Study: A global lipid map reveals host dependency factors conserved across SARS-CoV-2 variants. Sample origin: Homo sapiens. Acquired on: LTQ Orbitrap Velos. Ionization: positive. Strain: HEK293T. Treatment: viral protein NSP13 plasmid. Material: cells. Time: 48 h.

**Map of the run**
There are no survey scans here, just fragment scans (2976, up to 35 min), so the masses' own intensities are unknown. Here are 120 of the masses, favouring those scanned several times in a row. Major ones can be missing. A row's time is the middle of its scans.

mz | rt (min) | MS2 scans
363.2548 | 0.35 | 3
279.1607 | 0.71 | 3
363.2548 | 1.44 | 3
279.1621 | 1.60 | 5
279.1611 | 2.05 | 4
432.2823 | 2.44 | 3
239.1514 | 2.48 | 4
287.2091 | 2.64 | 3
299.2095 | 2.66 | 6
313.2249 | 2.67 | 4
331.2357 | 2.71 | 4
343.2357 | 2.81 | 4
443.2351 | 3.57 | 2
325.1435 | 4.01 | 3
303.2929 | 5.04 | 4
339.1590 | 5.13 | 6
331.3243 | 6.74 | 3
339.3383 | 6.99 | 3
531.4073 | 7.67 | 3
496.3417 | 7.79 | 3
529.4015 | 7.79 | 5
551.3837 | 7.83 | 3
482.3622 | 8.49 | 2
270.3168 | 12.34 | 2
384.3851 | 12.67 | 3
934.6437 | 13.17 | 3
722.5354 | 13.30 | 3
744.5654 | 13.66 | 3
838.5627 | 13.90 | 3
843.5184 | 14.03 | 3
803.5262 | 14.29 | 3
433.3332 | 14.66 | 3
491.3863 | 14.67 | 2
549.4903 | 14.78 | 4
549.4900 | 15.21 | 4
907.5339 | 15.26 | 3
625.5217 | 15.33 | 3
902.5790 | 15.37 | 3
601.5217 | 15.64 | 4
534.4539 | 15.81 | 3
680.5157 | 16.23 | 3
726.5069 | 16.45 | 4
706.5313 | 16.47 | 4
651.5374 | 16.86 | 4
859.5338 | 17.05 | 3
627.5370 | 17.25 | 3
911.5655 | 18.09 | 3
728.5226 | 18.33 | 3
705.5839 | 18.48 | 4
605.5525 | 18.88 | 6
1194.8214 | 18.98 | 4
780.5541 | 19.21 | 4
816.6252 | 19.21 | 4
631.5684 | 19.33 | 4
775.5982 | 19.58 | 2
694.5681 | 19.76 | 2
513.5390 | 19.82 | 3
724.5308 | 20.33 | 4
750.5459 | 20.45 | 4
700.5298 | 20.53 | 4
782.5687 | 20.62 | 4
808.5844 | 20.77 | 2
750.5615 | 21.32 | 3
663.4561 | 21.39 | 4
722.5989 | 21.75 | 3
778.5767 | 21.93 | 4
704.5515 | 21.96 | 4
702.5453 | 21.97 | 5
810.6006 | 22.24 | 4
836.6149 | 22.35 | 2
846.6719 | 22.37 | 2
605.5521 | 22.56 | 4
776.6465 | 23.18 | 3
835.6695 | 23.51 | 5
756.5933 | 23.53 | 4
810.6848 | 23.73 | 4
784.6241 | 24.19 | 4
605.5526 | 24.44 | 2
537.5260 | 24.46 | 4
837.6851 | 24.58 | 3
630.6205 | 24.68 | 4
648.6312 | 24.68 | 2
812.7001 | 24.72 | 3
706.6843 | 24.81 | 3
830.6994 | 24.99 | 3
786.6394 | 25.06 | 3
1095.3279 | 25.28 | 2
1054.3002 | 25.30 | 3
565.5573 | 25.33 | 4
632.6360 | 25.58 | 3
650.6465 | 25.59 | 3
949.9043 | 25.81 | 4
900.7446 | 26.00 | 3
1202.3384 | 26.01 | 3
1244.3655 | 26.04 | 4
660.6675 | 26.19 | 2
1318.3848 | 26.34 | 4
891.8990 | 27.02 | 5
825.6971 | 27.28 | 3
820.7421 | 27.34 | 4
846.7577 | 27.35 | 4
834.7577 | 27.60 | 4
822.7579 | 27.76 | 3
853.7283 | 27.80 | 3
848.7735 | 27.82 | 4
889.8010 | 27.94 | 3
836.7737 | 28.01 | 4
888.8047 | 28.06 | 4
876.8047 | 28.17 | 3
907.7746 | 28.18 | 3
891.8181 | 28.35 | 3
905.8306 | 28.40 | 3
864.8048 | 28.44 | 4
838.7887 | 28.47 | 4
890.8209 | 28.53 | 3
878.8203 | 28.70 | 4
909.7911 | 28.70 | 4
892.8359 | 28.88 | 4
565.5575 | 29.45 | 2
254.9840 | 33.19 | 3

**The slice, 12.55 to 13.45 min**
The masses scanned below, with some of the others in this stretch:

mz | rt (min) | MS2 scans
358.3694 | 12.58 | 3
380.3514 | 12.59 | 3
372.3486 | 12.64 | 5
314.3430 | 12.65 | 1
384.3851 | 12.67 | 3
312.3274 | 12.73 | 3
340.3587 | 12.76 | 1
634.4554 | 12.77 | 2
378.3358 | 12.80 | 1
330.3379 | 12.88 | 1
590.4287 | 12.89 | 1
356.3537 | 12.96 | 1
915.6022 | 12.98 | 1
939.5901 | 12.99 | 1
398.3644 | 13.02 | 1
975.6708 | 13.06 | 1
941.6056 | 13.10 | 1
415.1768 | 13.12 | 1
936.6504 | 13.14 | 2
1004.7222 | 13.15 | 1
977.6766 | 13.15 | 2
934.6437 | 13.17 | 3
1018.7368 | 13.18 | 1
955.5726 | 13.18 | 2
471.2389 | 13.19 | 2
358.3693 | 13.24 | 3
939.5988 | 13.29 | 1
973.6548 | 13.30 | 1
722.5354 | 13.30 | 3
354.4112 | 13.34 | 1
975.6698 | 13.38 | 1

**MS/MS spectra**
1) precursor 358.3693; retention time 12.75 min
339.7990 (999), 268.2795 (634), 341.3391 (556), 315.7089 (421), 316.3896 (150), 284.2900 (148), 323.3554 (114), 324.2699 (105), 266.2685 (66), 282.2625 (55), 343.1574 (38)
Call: Best ion formula, uncertain: C22H48NO2+.

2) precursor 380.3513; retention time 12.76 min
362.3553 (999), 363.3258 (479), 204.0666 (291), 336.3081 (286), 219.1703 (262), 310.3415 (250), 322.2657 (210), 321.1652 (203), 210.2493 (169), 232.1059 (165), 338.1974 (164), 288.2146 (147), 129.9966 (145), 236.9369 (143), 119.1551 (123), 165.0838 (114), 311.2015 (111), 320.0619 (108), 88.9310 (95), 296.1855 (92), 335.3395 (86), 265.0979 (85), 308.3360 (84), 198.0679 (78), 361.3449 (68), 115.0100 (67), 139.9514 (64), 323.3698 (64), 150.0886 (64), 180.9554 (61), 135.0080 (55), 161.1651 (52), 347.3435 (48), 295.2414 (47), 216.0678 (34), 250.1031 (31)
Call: Best ion formula, uncertain: C22H47NNaO2+. Another ion of the same compound would help confirm this. Much of the strong signal is not assigned to this ion.

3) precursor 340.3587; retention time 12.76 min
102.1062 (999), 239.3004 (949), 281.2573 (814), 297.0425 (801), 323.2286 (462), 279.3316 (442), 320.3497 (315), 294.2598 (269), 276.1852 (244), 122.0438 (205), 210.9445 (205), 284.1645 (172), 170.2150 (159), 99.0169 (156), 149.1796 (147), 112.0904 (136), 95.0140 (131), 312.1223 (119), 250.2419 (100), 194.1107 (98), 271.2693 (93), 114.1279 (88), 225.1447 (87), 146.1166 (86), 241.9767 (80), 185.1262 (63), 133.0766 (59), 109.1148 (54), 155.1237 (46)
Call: Best ion formula, uncertain: C22H46NO+. Another ion of the same compound would help confirm this. Much of the strong signal is not assigned to this ion.

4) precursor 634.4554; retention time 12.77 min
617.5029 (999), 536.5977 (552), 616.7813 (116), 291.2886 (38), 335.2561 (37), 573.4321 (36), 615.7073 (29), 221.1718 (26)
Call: Composition C33H64NO10+; not identified further. This scan alone may not settle the call. Much of the strong signal is not assigned to this ion.

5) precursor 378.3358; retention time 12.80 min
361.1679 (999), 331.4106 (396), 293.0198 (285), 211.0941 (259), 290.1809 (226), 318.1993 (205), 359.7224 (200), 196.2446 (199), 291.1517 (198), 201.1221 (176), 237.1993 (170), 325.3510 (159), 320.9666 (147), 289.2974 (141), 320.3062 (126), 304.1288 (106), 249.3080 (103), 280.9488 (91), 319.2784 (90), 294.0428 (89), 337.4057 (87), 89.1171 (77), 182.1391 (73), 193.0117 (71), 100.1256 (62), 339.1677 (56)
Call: Best ion formula, uncertain: C22H45NNaO2+. Another ion of the same compound would help confirm this. Much of the strong signal is not assigned to this ion.

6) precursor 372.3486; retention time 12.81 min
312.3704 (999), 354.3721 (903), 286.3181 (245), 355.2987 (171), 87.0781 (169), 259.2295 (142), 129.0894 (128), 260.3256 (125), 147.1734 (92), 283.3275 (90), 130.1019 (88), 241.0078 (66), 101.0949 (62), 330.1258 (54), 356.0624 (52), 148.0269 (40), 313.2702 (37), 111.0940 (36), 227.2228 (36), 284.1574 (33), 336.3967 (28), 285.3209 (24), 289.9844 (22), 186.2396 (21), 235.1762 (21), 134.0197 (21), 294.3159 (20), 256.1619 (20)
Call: Best ion formula, uncertain: C22H46NO3+. Much of the strong signal is not assigned to this ion.

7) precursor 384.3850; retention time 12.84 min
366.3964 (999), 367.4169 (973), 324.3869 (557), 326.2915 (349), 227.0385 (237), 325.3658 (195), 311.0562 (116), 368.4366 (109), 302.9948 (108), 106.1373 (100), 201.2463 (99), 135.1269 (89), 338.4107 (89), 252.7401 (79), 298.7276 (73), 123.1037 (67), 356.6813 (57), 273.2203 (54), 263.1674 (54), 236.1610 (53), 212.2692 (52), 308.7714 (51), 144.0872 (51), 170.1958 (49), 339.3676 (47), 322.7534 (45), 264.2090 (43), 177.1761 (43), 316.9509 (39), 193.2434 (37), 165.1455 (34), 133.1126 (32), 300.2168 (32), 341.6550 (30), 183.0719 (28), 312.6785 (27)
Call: Best ion formula, uncertain: C24H50NO2+. Much of the strong signal is not assigned to this ion.

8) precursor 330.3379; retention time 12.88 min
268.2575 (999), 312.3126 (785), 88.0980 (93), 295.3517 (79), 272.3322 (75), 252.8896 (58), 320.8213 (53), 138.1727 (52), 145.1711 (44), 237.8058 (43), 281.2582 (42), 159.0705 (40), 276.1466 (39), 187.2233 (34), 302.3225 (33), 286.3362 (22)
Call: Best ion formula, uncertain: C20H44NO2+. This scan alone may not settle the call. Much of the strong signal is not assigned to this ion.

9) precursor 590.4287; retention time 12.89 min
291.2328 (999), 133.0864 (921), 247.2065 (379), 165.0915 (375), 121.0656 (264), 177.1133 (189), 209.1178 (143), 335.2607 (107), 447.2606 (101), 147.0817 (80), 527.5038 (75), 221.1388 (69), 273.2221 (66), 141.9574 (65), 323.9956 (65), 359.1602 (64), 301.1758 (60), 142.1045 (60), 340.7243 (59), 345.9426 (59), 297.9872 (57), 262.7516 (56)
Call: [M+NH4]+ of C31H56O9; a weak lead is CCCCCCCCCc1ccc(OCCOCCOCCOCCOCCOCCOCCOCCO)cc1 or something close to it. Confidence 0.52.
Peak formulas, by exact mass: m/z 447.2606 C22H39O9+ (loss of C9H21N) | m/z 291.2328 C19H31O2+ | m/z 273.2221 C19H29O+ | m/z 247.2065 C17H27O+ | m/z 209.1178 C12H17O3+ | m/z 165.0915 C10H13O2+ | m/z 147.0817 C10H11O+ | m/z 121.0656 C8H9O+
Possible structures for C31H56O9 [M+NH4]+ (probability): CCCCCCCCCc1ccc(OCCOCCOCCOCCOCCOCCOCCOCCO)cc1 33% | CCC(C)CCC(CC)c1ccc(OCCOCCOCCOCCOCCOCCOCCOCCO)cc1 4% | CCCCCCC(C)(C)c1ccc(OCCOCCOCCOCCOCCOCCOCCOCCO)cc1 4% | CCCCC(CCCC)c1ccc(OCCOCCOCCOCCOCCOCCOCCOCCO)cc1 3% | none of these 56%

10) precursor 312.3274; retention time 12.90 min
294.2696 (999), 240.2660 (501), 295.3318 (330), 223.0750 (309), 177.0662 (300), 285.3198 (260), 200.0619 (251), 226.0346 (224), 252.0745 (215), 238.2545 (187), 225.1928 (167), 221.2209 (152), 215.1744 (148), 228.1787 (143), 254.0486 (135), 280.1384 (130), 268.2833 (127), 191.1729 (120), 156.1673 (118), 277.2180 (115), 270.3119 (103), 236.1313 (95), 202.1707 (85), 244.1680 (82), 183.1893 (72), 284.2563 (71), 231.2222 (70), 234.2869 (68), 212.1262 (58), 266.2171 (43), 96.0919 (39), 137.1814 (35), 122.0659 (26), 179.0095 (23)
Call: Best ion formula, uncertain: C20H42NO+. Much of the strong signal is not assigned to this ion.

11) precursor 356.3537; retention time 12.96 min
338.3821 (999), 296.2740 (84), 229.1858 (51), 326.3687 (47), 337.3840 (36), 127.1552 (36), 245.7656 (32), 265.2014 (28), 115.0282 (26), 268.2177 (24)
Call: Composition C22H46NO2+; not identified further. Much of the strong signal is not assigned to this ion.

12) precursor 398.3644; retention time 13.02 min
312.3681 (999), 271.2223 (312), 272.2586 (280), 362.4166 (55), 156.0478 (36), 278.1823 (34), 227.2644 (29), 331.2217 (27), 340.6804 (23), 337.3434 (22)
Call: Best ion formula, uncertain: C24H48NO3+. Much of the strong signal is not assigned to this ion.

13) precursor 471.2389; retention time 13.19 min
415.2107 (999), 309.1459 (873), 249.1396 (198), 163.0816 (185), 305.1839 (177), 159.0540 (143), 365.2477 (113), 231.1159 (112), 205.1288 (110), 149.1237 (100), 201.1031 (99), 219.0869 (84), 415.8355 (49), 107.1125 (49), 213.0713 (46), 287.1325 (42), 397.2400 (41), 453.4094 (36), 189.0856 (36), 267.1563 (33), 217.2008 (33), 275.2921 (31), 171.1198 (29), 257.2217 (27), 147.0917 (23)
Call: Composition C27H35O7+; not identified further. This scan alone may not settle the call.

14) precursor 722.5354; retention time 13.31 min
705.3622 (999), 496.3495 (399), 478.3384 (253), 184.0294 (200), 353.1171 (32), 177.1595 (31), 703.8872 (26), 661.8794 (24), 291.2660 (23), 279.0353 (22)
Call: Best ion formula, uncertain: C38H77NO9P+. This scan alone may not settle the call. Much of the strong signal is not assigned to this ion.

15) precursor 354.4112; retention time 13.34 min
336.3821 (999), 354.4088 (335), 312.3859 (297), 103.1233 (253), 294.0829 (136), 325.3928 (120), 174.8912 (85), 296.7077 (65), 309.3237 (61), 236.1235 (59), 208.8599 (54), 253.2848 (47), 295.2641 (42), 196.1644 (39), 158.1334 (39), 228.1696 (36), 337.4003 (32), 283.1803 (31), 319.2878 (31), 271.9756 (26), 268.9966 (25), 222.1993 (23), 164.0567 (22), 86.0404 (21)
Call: Best ion formula, uncertain: C24H52N+. This scan alone may not settle the call. Much of the strong signal is not assigned to this ion.

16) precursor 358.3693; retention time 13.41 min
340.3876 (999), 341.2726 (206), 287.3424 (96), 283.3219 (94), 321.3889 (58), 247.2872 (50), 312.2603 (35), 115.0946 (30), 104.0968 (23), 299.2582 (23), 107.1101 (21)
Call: Best ion formula, uncertain: C22H48NO2+.

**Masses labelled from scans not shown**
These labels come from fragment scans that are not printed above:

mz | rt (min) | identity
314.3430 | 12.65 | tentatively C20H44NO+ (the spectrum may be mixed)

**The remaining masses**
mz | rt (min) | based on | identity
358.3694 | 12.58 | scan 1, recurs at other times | tentatively C22H48NO2+ (perhaps background, or a peak's tail)
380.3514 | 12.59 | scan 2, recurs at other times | tentatively C22H47NNaO2+ (the spectrum may be mixed) (perhaps background, or a peak's tail)
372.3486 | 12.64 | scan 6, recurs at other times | tentatively C22H46NO3+ (the spectrum may be mixed) (perhaps background, or a peak's tail)
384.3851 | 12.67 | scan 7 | tentatively C24H50NO2+ (the spectrum may be mixed)
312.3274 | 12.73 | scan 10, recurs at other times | tentatively C20H42NO+ (the spectrum may be mixed) (perhaps background, or a peak's tail)
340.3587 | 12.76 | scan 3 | tentatively C22H46NO+ (the spectrum may be mixed)
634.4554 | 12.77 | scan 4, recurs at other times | probably C33H64NO10+ (the spectrum may be mixed) (perhaps background, or a peak's tail)
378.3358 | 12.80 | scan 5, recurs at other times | tentatively C22H45NNaO2+ (the spectrum may be mixed) (perhaps background, or a peak's tail)
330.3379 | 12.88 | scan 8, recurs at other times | tentatively C20H44NO2+ (the spectrum may be mixed) (perhaps background, or a peak's tail)
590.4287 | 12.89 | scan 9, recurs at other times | tentatively CCCCCCCCCc1ccc(OCCOCCOCCOCCOCCOCCOCCOCCO)cc1 or an isomer, C31H56O9 [M+NH4]+, usually a lab contaminant (perhaps background, or a peak's tail)
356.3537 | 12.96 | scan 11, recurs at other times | probably C22H46NO2+ (the spectrum may be mixed) (perhaps background, or a peak's tail)
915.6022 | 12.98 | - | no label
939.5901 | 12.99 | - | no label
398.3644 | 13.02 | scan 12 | tentatively C24H48NO3+ (the spectrum may be mixed)
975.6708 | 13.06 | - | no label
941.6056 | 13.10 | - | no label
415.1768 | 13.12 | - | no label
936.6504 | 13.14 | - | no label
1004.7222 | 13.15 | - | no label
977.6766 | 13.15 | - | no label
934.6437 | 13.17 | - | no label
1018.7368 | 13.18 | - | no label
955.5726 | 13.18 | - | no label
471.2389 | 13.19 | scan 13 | probably C27H35O7+
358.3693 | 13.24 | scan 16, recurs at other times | tentatively C22H48NO2+ (perhaps background, or a peak's tail)
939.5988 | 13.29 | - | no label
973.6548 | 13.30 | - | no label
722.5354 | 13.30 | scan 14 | tentatively C38H77NO9P+ (the spectrum may be mixed)
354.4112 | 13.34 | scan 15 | tentatively C24H52N+ (the spectrum may be mixed)
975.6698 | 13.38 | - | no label